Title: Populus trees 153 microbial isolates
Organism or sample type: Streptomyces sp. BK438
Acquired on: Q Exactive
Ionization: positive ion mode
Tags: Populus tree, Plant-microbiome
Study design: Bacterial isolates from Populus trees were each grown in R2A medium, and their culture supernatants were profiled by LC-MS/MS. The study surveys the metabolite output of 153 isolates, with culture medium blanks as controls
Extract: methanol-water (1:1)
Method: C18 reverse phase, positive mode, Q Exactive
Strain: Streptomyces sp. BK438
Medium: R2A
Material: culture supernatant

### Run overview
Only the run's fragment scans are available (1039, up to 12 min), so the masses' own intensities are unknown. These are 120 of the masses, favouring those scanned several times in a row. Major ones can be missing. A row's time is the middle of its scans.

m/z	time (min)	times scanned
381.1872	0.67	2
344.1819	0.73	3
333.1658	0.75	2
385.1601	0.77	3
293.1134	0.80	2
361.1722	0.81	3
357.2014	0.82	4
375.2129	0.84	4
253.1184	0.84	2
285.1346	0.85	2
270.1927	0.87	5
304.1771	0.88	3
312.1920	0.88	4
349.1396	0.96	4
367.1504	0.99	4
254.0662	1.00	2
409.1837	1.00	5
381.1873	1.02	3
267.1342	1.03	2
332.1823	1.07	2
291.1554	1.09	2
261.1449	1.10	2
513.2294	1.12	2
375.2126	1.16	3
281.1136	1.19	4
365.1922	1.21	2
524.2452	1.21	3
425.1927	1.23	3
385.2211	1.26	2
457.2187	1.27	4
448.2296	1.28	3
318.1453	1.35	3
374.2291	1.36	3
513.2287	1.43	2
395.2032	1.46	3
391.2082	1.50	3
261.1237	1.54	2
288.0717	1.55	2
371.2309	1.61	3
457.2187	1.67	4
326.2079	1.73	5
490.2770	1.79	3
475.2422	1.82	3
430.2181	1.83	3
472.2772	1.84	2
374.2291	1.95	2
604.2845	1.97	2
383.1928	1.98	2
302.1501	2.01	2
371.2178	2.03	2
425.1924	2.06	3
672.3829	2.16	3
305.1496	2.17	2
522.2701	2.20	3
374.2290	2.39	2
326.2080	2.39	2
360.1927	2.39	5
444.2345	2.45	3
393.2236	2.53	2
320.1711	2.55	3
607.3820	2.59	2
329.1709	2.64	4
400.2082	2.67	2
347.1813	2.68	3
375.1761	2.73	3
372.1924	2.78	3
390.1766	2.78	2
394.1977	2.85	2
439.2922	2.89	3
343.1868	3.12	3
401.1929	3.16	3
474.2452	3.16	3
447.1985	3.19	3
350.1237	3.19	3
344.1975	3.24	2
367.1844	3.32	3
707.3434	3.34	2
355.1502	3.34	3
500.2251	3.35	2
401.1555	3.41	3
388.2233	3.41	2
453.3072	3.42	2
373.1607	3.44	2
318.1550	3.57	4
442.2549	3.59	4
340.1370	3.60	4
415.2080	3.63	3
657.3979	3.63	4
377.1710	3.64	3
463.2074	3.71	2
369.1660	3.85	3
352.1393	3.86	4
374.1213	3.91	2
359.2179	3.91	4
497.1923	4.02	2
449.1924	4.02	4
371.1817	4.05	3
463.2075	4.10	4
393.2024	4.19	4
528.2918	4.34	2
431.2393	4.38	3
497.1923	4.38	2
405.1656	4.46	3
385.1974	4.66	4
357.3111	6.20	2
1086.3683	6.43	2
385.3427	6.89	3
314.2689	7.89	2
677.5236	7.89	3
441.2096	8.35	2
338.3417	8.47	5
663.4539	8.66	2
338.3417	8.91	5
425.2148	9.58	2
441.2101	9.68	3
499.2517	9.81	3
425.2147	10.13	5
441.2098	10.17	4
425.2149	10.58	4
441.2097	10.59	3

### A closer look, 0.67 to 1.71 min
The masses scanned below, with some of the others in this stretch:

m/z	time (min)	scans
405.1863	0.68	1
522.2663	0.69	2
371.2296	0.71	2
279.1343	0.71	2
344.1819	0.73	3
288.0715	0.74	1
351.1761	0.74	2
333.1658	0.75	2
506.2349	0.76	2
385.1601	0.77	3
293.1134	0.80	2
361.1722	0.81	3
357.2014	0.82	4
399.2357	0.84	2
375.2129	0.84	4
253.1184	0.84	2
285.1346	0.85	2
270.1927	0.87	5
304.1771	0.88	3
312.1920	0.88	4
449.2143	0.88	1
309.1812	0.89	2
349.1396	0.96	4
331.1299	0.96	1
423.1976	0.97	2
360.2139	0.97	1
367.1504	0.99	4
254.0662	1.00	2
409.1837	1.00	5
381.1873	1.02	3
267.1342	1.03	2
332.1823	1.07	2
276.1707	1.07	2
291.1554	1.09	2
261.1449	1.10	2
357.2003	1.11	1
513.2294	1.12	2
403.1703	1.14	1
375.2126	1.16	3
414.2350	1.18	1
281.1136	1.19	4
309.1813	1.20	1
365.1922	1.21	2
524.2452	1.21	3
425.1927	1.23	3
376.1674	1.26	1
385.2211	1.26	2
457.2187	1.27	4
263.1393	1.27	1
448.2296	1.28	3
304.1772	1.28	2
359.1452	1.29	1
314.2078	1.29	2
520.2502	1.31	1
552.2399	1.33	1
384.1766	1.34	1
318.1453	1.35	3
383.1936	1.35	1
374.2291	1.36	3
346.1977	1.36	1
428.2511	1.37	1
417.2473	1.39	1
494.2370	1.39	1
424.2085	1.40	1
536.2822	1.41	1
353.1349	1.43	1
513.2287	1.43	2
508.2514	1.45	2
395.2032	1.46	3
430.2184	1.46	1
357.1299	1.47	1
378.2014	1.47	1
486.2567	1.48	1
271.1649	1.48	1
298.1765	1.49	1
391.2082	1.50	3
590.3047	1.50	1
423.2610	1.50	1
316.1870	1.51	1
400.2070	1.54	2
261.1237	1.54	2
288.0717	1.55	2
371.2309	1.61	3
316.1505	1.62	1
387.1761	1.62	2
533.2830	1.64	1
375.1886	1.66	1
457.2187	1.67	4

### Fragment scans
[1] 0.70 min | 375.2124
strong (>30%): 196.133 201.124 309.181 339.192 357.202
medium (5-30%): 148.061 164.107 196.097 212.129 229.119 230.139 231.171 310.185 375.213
C17H31N2O7+; most likely C17H30N2O7 as [M+H]+. No structure assigned.
Peaks: 375.213 = C17H31N2O7+ precursor; 357.202 = C17H29N2O6+ (loss of H2O); 339.192 = C17H27N2O5+ (loss of 2 H2O); 309.181 = C16H25N2O4+; 231.171 = C11H23N2O3+; 230.139 = C11H20NO4+; 229.119 = C10H17N2O4+; 212.129 = C11H18NO3+; 201.124 = C9H17N2O3+; 196.133 = C11H18NO2+; 196.097 = C10H14NO3+; 164.107 = C10H14NO+; 148.061 = C5H10NO4+

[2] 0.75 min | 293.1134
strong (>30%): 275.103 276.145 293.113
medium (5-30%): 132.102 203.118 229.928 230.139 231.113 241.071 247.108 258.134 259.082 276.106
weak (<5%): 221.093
C14H17N2O5+; most likely C14H16N2O5 as [M+H]+. No structure assigned.
Peaks: 293.113 = C14H17N2O5+ precursor; 275.103 = C14H15N2O4+ (loss of H2O); 247.108 = C13H15N2O3+ (loss of CH2O2); 231.113 = C13H15N2O2+ (loss of CH2O3); 221.093 = C11H13N2O3+ (loss of C3H4O2); 203.118 = C12H15N2O+ (loss of C2H2O4)

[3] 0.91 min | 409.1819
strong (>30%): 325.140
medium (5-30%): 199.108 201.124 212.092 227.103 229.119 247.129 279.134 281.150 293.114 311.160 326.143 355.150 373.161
C16H29N2O10+; most likely C16H28N2O10 as [M+H]+. No structure assigned.
Peaks: 373.161 = C16H25N2O8+ (loss of 2 H2O); 355.150 = C16H23N2O7+ (loss of 3 H2O); 325.140 = C15H21N2O6+; 311.160 = C15H23N2O5+; 293.114 = C14H17N2O5+; 281.150 = C14H21N2O4+; 279.134 = C14H19N2O4+; 247.129 = C10H19N2O5+; 229.119 = C10H17N2O4+; 227.103 = C10H15N2O4+; 212.092 = C10H14NO4+; 201.124 = C9H17N2O3+; 199.108 = C9H15N2O3+

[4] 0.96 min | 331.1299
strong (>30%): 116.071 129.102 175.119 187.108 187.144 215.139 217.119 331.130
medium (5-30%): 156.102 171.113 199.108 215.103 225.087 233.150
By mass alone: 156.102 C8H14NO2+, 116.071 C5H10NO2+.

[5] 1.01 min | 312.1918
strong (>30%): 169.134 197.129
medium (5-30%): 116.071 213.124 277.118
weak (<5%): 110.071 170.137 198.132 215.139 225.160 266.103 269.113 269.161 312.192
[M+H]+ of C15H25N3O4; a weak lead is Pro-Val-Pro, CC(C)C(NC(=O)C1CCCN1)C(=O)N1CCCC1C(=O)O or something close to it.
Structure candidates for C15H25N3O4 [M+H]+, most likely first: Pro-Val-Pro, CC(C)C(NC(=O)C1CCCN1)C(=O)N1CCCC1C(=O)O (0.42); Val-pro-pro, CC(C)C(N)C(=O)N1CCCC1C(=O)N1CCCC1C(=O)O (0.11); other (0.47)
Peaks: 312.192 = C15H26N3O4+ precursor; 215.139 = C10H19N2O3+ (loss of C5H7NO); 213.124 = C10H17N2O3+ (loss of C5H9NO); 197.129 = C10H17N2O2+; 169.134 = C9H17N2O+; 116.071 = C5H10NO2+

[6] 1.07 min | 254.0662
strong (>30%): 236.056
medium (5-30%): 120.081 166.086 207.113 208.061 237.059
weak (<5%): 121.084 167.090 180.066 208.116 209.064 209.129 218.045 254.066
C11H12NO6+; most likely C11H11NO6 as [M+H]+. No structure assigned.
Peaks: 254.066 = C11H12NO6+ precursor; 236.056 = C11H10NO5+ (loss of H2O); 208.061 = C10H10NO4+ (loss of CH2O2); 180.066 = C9H10NO3+ (loss of C2H2O3); 166.086 = C9H12NO2+ (loss of C2O4)

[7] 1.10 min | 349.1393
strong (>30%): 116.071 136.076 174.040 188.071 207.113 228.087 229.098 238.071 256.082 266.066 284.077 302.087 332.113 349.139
Ion formula C17H21N2O6+; adduct and structure open. Likely class: Carboxylic acids and derivatives.
Peaks: 349.139 = C17H21N2O6+ precursor; 332.113 = C17H18NO6+ (loss of NH3); 266.066 = C12H12NO6+ (loss of C5H9N); 256.082 = C11H14NO6+ (loss of C6H7N); 238.071 = C11H12NO5+; 229.098 = C13H13N2O2+; 228.087 = C10H14NO5+; 207.113 = C11H15N2O2+; 188.071 = C11H10NO2+; 174.040 = C6H8NO5+; 136.076 = C8H10NO+; 116.071 = C5H10NO2+

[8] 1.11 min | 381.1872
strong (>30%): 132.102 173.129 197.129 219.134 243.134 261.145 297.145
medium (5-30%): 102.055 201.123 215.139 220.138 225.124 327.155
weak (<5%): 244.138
C15H29N2O9+; most likely C15H28N2O9 as [M+H]+. No structure assigned. Likely class: Carboxylic acids and derivatives.
Peaks: 327.155 = C15H23N2O6+ (loss of 3 H2O); 297.145 = C14H21N2O5+; 261.145 = C11H21N2O5+; 243.134 = C11H19N2O4+; 219.134 = C9H19N2O4+; 215.139 = C10H19N2O3+; 201.123 = C9H17N2O3+; 197.129 = C10H17N2O2+; 173.129 = C8H17N2O2+; 132.102 = C6H14NO2+; 102.055 = C4H8NO2+

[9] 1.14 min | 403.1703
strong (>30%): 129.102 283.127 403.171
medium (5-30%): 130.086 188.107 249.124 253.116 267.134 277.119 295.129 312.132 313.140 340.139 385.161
Best ion formula, uncertain: C15H28N2NaO9+. This ion alone may not settle the call.
Peaks: 403.171 = C15H28N2NaO9+ precursor; 313.140 = C14H21N2O6+; 312.132 = C14H20N2O6+•; 295.129 = C14H19N2O5+; 283.127 = C11H20N2NaO5+; 277.119 = C14H17N2O4+; 267.134 = C13H19N2O4+; 253.116 = C10H18N2NaO4+; 249.124 = C13H17N2O3+; 188.107 = C12H14NO+; 130.086 = C6H12NO2+

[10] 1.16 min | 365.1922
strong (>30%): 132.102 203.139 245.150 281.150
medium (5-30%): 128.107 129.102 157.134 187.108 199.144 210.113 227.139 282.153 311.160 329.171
C15H29N2O8+; most likely C15H28N2O8 as [M+H]+. No structure assigned.
Peaks: 329.171 = C15H25N2O6+ (loss of 2 H2O); 311.160 = C15H23N2O5+ (loss of 3 H2O); 281.150 = C14H21N2O4+; 245.150 = C11H21N2O4+; 227.139 = C11H19N2O3+; 203.139 = C9H19N2O3+; 199.144 = C10H19N2O2+; 187.108 = C8H15N2O3+; 157.134 = C8H17N2O+; 132.102 = C6H14NO2+; 128.107 = C7H14NO+

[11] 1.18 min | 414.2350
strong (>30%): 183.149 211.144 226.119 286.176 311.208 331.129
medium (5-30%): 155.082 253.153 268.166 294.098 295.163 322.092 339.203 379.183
C18H32N5O6+; most likely C18H31N5O6 as [M+H]+. No structure assigned. Likely class: Polypeptides.
Peaks: 339.203 = C16H27N4O4+ (loss of C2H5NO2); 311.208 = C15H27N4O3+; 295.163 = C13H21N5O3+•; 286.176 = C13H24N3O4+; 268.166 = C13H22N3O3+; 226.119 = C10H16N3O3+; 211.144 = C11H19N2O2+; 183.149 = C10H19N2O+; 155.082 = C7H11N2O2+

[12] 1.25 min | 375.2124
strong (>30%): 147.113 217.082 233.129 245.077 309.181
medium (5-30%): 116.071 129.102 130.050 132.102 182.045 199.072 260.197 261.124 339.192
C17H31N2O7+; most likely C17H30N2O7 as [M+H]+. No structure assigned. A better scan would help confirm this.
Peaks: 339.192 = C17H27N2O5+ (loss of 2 H2O); 309.181 = C16H25N2O4+; 261.124 = C14H17N2O3+; 245.077 = C9H13N2O6+; 217.082 = C8H13N2O5+; 199.072 = C8H11N2O4+; 182.045 = C8H8NO4+; 147.113 = C6H15N2O2+; 132.102 = C6H14NO2+; 130.050 = C5H8NO3+; 116.071 = C5H10NO2+

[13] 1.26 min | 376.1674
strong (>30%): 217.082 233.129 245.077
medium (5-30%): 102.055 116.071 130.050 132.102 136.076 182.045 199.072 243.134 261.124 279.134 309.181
By mass alone: 136.076 C8H10NO+, 132.102 C6H14NO2+, 130.050 C5H8NO3+, 116.071 C5H10NO2+, 102.055 C4H8NO2+.

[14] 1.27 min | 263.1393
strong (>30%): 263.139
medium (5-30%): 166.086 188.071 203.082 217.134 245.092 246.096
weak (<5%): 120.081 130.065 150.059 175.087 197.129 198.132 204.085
Best ion formula, uncertain: C14H19N2O3+. May be an in-source fragment.

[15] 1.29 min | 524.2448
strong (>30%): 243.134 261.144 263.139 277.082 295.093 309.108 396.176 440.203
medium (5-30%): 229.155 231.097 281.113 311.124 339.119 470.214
C21H38N3O12+; most likely C21H37N3O12 as [M+H]+. No structure assigned. A better scan would help confirm this.
Peaks: 470.214 = C21H32N3O9+ (loss of 3 H2O); 440.203 = C20H30N3O8+; 396.176 = C18H26N3O7+; 281.113 = C13H17N2O5+; 277.082 = C13H13N2O5+; 263.139 = C14H19N2O3+; 261.144 = C11H21N2O5+; 243.134 = C11H19N2O4+; 231.097 = C9H15N2O5+; 229.155 = C11H21N2O3+

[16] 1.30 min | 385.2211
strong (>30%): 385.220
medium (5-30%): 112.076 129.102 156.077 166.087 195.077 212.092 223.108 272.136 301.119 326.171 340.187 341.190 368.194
Losses from the precursor: NH3 to 368.194. By mass alone: 156.077 C6H10N3O2+, 112.076 C6H10NO+.

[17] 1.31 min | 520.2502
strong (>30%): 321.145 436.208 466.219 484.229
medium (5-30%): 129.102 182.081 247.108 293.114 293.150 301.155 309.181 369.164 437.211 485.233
Losses from the precursor: 2 H2O to 484.229, 3 H2O to 466.219.

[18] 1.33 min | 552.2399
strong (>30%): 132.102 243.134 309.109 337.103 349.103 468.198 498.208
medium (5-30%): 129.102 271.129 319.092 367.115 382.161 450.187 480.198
C22H38N3O13+; most likely C22H37N3O13 as [M+H]+. No structure assigned. A better scan would help confirm this.
Peaks: 498.208 = C22H32N3O10+ (loss of 3 H2O); 480.198 = C22H30N3O9+; 468.198 = C21H30N3O9+; 450.187 = C21H28N3O8+; 382.161 = C19H26O8+•; 271.129 = C12H19N2O5+; 243.134 = C11H19N2O4+; 132.102 = C6H14NO2+

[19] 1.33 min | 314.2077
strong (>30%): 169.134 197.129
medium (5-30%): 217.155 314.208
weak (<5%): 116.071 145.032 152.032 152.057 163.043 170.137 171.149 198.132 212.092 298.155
Likely Pro-Val-Val, CC(C)C(NC(=O)C(NC(=O)C1CCCN1)C(C)C)C(=O)O or a close isomer (C15H27N3O4, [M+H]+). Likely class: Polypeptides.
Peaks: 314.208 = C15H28N3O4+ precursor; 217.155 = C10H21N2O3+ (loss of C5H7NO); 197.129 = C10H17N2O2+; 169.134 = C9H17N2O+

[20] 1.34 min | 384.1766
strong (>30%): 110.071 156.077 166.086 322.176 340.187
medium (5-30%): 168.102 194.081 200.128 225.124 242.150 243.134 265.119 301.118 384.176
Ion formula C17H26N3O7+; adduct and structure open. Likely class: Carboxylic acids and derivatives.
Peaks: 384.176 = C17H26N3O7+ precursor; 340.187 = C16H26N3O5+ (loss of CO2); 322.176 = C16H24N3O4+ (loss of CH2O3); 301.118 = C16H17N2O4+; 265.119 = C13H17N2O4+; 243.134 = C11H19N2O4+; 242.150 = C11H20N3O3+; 225.124 = C11H17N2O3+; 200.128 = C10H18NO3+; 194.081 = C10H12NO3+; 168.102 = C9H14NO2+; 166.086 = C9H12NO2+; 156.077 = C6H10N3O2+; 110.071 = C5H8N3+

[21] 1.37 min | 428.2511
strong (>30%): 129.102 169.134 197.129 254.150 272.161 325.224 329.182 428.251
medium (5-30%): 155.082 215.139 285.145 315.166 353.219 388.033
C19H34N5O6+; most likely C19H33N5O6 as [M+H]+. No structure assigned.
Structure candidates for C19H33N5O6 [M+H]+, most likely first: CC(C)C(N)C(=O)NCC(=O)N1CCCC1C(=O)NC(C(=O)NCC(=O)O)C(C)C (in silico) (0.16); CC(C)C(N)C(=O)N1CCCC1C(=O)NCC(=O)NC(C(=O)NCC(=O)O)C(C)C (0.05); other (0.79)
Peaks: 428.251 = C19H34N5O6+ precursor; 353.219 = C17H29N4O4+ (loss of C2H5NO2); 329.182 = C14H25N4O5+ (loss of C5H9NO); 325.224 = C16H29N4O3+; 315.166 = C13H23N4O5+; 285.145 = C13H21N2O5+; 272.161 = C12H22N3O4+; 254.150 = C12H20N3O3+; 215.139 = C10H19N2O3+; 197.129 = C10H17N2O2+; 169.134 = C9H17N2O+; 155.082 = C7H11N2O2+

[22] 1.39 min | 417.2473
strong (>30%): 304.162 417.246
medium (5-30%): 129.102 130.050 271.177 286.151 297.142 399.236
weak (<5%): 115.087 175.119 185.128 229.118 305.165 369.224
Best ion formula, uncertain: C17H33N6O6+.
Peaks: 417.246 = C17H33N6O6+ precursor; 399.236 = C17H31N6O5+ (loss of H2O); 369.224 = C16H29N6O4+ (loss of CH4O2); 304.162 = C11H22N5O5+; 297.142 = C12H19N5O4+•; 286.151 = C11H20N5O4+; 271.177 = C12H23N4O3+; 229.118 = C10H17N2O4+; 185.128 = C9H17N2O2+; 175.119 = C6H15N4O2+; 130.050 = C5H8NO3+; 115.087 = C5H11N2O+

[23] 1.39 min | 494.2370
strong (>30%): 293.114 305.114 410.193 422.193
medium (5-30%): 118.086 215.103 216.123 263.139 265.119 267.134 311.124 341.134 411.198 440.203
C20H36N3O11+; most likely C20H35N3O11 as [M+H]+. No structure assigned.
Structure candidates for C20H35N3O11 [M+H]+, most likely first: CC(C)C(NC(=O)C(CC(=O)O)NC(=O)C(NCC(=O)C(O)C(O)C(O)CO)C(C)C)C(=O)O (in silico) (0.13); other (0.87)
Peaks: 440.203 = C20H30N3O8+ (loss of 3 H2O); 422.193 = C20H28N3O7+; 410.193 = C19H28N3O7+; 267.134 = C13H19N2O4+; 265.119 = C13H17N2O4+; 263.139 = C14H19N2O3+; 216.123 = C10H18NO4+; 215.103 = C9H15N2O4+; 118.086 = C5H12NO2+

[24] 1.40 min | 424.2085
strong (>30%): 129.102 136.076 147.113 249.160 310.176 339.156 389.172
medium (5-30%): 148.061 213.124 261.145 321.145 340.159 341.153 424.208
[M+H]+ of C20H29N3O7; a weak lead is Leu-Tyr-Glu, CC(C)CC(N)C(=O)NC(Cc1ccc(O)cc1)C(=O)NC(CCC(=O)O)C(=O)O or something close to it. Likely class: Polypeptides.
Peaks: 424.208 = C20H30N3O7+ precursor; 389.172 = C20H25N2O6+ (loss of H2O + NH3); 339.156 = C16H23N2O6+ (loss of C4H7NO); 321.145 = C16H21N2O5+; 310.176 = C15H24N3O4+; 261.145 = C11H21N2O5+; 249.160 = C14H21N2O2+; 213.124 = C10H17N2O3+; 148.061 = C5H10NO4+; 147.113 = C6H15N2O2+; 136.076 = C8H10NO+

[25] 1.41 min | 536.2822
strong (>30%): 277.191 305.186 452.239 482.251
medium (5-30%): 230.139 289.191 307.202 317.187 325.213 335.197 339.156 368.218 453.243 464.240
Losses from the precursor: 3 H2O to 482.251.

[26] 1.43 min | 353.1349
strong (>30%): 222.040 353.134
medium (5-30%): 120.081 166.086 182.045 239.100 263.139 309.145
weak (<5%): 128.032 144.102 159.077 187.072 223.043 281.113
C16H21N2O7+; most likely C16H20N2O7 as [M+H]+. No structure assigned.
Peaks: 353.134 = C16H21N2O7+ precursor; 309.145 = C15H21N2O5+ (loss of CO2); 263.139 = C14H19N2O3+ (loss of C2H2O4); 222.040 = C10H8NO5+; 182.045 = C8H8NO4+; 166.086 = C9H12NO2+; 159.077 = C6H11N2O3+

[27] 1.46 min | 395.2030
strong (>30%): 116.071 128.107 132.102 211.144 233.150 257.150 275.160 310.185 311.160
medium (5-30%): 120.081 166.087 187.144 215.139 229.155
Best ion formula, uncertain: C16H31N2O9+.
Peaks: 311.160 = C15H23N2O5+; 275.160 = C12H23N2O5+; 257.150 = C12H21N2O4+; 233.150 = C10H21N2O4+; 229.155 = C11H21N2O3+; 215.139 = C10H19N2O3+; 211.144 = C11H19N2O2+; 187.144 = C9H19N2O2+; 166.087 = C9H12NO2+; 132.102 = C6H14NO2+; 128.107 = C7H14NO+; 116.071 = C5H10NO2+

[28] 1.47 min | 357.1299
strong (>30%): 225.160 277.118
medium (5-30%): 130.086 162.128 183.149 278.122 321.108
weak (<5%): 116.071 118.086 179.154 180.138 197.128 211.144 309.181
Losses from the precursor: 2 H2O to 321.108. By mass alone: 130.086 C6H12NO2+. Candidate ion formulas, none certain: C15H21N2O8+ 0.38.

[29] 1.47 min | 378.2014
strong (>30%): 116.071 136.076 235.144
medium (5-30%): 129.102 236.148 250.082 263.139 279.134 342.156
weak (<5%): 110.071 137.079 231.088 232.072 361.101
[M+H]+ of C19H27N3O5; a weak lead is Tyr-Val-Pro, CC(C)C(NC(=O)C(N)Cc1ccc(O)cc1)C(=O)N1CCCC1C(=O)O or something close to it. Likely class: Carboxylic acids and derivatives.
Peaks: 279.134 = C14H19N2O4+ (loss of C5H9NO); 263.139 = C14H19N2O3+; 250.082 = C11H12N3O4+; 235.144 = C13H19N2O2+; 232.072 = C11H10N3O3+; 136.076 = C8H10NO+; 116.071 = C5H10NO2+

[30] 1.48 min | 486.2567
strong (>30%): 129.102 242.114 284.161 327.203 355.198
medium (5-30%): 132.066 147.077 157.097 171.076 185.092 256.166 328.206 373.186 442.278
C21H36N5O8+; most likely C21H35N5O8 as [M+H]+. No structure assigned.
Peaks: 373.186 = C18H29O8+; 355.198 = C16H27N4O5+; 327.203 = C15H27N4O4+; 284.161 = C13H22N3O4+; 256.166 = C12H22N3O3+; 242.114 = C10H16N3O4+; 185.092 = C8H13N2O3+; 171.076 = C7H11N2O3+; 157.097 = C7H13N2O2+; 147.077 = C5H11N2O3+; 132.066 = C5H10NO3+

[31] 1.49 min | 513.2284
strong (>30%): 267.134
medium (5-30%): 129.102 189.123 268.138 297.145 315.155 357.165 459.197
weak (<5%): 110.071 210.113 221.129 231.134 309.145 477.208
Losses from the precursor: 3 H2O to 459.197.

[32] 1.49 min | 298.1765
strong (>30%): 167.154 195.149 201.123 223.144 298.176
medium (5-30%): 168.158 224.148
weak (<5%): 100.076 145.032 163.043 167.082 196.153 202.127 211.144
Best ion formula, uncertain: C14H24N3O4+.
Peaks: 298.176 = C14H24N3O4+ precursor; 223.144 = C12H19N2O2+ (loss of C2H5NO2); 201.123 = C9H17N2O3+ (loss of C5H7NO); 195.149 = C11H19N2O+; 167.154 = C10H19N2+

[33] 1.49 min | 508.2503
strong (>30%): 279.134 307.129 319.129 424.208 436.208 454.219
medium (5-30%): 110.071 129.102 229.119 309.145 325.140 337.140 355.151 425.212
Losses from the precursor: 3 H2O to 454.219. By mass alone: 110.071 C5H8N3+.

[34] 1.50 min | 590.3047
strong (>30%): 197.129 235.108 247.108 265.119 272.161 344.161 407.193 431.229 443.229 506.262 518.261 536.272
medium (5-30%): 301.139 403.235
Losses from the precursor: 3 H2O to 536.272.

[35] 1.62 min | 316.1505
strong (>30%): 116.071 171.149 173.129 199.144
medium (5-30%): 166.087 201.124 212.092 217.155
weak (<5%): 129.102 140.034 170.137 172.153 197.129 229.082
C13H22N3O6+; most likely C13H21N3O6 as [M+H]+. No structure assigned.
Peaks: 217.155 = C10H21N2O3+ (loss of C3HNO3); 212.092 = C10H14NO4+; 201.124 = C9H17N2O3+; 199.144 = C10H19N2O2+; 197.129 = C10H17N2O2+; 173.129 = C8H17N2O2+; 171.149 = C9H19N2O+; 166.087 = C9H12NO2+; 140.034 = C6H6NO3+; 116.071 = C5H10NO2+

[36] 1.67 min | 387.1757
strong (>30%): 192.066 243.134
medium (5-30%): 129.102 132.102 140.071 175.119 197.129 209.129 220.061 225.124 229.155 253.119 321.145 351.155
Best ion formula, uncertain: C17H27N2O8+.
Peaks: 351.155 = C17H23N2O6+ (loss of 2 H2O); 321.145 = C16H21N2O5+; 253.119 = C12H17N2O4+; 243.134 = C11H19N2O4+; 229.155 = C11H21N2O3+; 225.124 = C11H17N2O3+; 209.129 = C11H17N2O2+; 197.129 = C10H17N2O2+; 192.066 = C10H10NO3+; 140.071 = C7H10NO2+; 132.102 = C6H14NO2+

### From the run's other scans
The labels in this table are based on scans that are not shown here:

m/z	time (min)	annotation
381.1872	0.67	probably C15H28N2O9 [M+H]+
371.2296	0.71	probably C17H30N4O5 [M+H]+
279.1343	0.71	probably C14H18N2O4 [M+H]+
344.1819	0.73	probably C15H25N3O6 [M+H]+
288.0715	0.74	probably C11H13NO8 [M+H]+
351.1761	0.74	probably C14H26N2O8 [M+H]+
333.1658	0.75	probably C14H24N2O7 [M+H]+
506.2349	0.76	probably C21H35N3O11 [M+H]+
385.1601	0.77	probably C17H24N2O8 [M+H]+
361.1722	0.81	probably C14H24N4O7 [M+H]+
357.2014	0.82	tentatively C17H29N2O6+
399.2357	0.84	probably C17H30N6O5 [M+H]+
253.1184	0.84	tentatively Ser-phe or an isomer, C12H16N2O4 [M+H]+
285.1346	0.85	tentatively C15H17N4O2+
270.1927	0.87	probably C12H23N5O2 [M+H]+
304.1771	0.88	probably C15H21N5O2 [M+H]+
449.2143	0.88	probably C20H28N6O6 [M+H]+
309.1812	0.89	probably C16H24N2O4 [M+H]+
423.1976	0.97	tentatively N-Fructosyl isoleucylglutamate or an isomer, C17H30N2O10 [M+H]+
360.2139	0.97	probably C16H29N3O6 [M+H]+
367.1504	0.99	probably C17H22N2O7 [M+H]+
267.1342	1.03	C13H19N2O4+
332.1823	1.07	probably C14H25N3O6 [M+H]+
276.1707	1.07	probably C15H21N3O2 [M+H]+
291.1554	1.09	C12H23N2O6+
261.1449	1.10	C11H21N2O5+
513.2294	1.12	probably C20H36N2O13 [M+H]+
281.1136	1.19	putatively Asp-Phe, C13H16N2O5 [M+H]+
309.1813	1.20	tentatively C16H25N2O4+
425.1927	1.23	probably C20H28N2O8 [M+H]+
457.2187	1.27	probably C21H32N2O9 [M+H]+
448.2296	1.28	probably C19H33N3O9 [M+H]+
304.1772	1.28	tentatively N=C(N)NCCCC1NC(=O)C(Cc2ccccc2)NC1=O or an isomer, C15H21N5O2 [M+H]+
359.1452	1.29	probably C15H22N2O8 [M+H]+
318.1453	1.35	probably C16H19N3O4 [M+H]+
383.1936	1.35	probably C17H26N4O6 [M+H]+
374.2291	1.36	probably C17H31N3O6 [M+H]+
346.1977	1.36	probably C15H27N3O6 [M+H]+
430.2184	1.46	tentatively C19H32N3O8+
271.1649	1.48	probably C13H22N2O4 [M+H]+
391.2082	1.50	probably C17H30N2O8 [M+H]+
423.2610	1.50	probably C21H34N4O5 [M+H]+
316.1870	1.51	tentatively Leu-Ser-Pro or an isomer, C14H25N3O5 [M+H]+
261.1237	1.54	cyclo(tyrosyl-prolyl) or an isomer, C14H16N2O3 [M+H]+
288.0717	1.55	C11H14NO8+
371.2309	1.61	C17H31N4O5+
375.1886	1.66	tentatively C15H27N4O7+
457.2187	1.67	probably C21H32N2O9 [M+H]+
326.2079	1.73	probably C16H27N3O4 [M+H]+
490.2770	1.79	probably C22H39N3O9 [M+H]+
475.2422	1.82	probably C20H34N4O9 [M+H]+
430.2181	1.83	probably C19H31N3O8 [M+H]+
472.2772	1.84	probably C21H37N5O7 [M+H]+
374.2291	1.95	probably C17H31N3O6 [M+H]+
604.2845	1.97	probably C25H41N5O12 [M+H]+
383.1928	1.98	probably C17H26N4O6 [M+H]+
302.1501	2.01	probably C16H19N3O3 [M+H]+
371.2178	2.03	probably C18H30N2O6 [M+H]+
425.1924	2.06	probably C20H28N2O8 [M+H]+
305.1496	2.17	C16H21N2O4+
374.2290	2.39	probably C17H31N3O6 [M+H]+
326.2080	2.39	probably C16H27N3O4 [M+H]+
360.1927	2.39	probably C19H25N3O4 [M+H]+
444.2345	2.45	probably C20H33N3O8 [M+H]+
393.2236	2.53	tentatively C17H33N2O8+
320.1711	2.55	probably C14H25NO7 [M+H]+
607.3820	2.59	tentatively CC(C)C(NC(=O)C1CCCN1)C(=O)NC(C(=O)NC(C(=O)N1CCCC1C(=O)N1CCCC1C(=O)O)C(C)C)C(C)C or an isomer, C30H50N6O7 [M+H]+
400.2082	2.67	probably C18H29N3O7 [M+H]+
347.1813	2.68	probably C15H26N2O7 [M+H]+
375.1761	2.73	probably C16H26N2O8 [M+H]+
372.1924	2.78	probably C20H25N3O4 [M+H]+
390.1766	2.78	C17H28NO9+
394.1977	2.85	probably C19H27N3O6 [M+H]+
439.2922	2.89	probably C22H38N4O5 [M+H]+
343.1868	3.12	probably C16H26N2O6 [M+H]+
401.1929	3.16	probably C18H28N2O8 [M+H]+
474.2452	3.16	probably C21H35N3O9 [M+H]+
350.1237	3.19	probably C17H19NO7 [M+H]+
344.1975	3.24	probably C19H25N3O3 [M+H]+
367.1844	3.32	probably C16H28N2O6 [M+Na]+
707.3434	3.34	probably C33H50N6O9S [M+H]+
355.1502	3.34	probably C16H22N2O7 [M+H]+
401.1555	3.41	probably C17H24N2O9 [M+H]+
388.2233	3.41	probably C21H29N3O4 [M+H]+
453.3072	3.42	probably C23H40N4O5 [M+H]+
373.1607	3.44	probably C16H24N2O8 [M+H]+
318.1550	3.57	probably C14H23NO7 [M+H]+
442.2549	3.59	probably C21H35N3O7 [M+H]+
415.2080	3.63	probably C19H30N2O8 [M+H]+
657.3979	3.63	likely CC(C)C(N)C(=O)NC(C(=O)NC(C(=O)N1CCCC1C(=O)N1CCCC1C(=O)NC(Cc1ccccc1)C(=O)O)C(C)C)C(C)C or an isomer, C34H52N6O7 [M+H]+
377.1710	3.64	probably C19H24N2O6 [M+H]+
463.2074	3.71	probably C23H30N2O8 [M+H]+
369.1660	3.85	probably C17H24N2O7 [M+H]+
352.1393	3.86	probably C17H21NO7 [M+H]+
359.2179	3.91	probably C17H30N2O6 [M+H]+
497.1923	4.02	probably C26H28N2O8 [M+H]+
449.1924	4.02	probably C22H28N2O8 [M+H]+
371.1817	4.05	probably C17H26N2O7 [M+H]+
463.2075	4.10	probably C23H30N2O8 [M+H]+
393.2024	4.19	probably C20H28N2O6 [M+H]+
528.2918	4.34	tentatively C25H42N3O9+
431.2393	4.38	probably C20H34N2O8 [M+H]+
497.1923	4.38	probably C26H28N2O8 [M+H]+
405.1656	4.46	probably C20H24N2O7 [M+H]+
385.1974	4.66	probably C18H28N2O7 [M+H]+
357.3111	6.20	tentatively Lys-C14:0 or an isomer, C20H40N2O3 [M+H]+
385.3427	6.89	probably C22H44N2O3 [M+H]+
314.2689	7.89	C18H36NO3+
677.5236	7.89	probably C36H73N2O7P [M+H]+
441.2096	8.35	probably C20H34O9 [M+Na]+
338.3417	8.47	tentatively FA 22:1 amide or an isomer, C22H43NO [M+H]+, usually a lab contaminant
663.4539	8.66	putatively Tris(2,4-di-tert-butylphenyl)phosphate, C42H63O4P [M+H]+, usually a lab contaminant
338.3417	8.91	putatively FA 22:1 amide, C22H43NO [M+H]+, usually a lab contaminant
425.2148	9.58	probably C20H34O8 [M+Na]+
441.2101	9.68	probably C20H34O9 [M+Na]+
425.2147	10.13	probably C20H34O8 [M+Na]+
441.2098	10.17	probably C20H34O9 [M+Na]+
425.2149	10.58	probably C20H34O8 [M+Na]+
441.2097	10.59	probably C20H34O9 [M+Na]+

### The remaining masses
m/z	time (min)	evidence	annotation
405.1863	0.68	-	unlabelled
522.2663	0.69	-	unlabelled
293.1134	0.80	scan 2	probably C14H16N2O5 [M+H]+
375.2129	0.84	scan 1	probably C17H30N2O7 [M+H]+
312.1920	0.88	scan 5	tentatively Pro-Val-Pro or an isomer, C15H25N3O4 [M+H]+
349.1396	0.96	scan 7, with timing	probably [M+H-H2O]+ of the molecule that gives 367.1504 (C17H22N2O7)
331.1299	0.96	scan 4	unlabelled
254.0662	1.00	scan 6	probably C11H11NO6 [M+H]+
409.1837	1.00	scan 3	probably C16H28N2O10 [M+H]+
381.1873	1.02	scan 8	probably C15H28N2O9 [M+H]+
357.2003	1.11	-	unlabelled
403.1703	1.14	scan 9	tentatively C15H28N2NaO9+
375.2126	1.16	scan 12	probably C17H30N2O7 [M+H]+
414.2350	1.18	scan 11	probably C18H31N5O6 [M+H]+
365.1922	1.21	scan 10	probably C15H28N2O8 [M+H]+
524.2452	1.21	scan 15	probably C21H37N3O12 [M+H]+
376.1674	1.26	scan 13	unlabelled
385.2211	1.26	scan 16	unlabelled
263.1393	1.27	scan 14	tentatively C14H19N2O3+
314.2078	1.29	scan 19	likely Pro-Val-Val or an isomer, C15H27N3O4 [M+H]+
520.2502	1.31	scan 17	unlabelled
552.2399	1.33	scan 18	probably C22H37N3O13 [M+H]+
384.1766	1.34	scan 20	C17H26N3O7+
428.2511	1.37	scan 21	probably C19H33N5O6 [M+H]+
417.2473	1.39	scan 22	tentatively C17H33N6O6+
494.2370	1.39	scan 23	probably C20H35N3O11 [M+H]+
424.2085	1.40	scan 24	tentatively Leu-Tyr-Glu or an isomer, C20H29N3O7 [M+H]+
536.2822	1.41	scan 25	unlabelled
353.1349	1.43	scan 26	probably C16H20N2O7 [M+H]+
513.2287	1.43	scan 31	unlabelled
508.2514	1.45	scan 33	unlabelled
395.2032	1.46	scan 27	tentatively C16H31N2O9+
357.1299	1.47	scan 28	unlabelled
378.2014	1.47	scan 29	tentatively Tyr-Val-Pro or an isomer, C19H27N3O5 [M+H]+
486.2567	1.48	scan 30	probably C21H35N5O8 [M+H]+
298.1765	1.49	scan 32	tentatively C14H24N3O4+
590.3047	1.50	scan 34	unlabelled
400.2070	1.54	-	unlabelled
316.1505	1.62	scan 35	probably C13H21N3O6 [M+H]+
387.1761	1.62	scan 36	tentatively C17H27N2O8+
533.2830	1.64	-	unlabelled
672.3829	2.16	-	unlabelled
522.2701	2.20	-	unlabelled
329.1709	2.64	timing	probably [M+H-H2O]+ of the molecule that gives 347.1813 (C15H26N2O7)
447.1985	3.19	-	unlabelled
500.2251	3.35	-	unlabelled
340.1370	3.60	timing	probably [M+Na]+ of the molecule that gives 318.1550 (C14H23NO7)
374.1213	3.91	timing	probably [M+Na]+ of the molecule that gives 352.1393 (C17H21NO7)
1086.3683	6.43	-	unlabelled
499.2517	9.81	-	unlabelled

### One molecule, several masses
- At 0.99 min, 2 masses probably come from one molecule, C17H22N2O7: 367.1504 [M+H]+ and 349.1396 [M+H-H2O]+.
- At 2.68 min, 2 masses probably come from one molecule, C15H26N2O7: 347.1813 [M+H]+ and 329.1709 [M+H-H2O]+.
- At 3.57 min, 2 masses probably come from one molecule, C14H23NO7: 318.1550 [M+H]+ and 340.1370 [M+Na]+.
- At 3.86 min, 2 masses probably come from one molecule, C17H21NO7: 352.1393 [M+H]+ and 374.1213 [M+Na]+.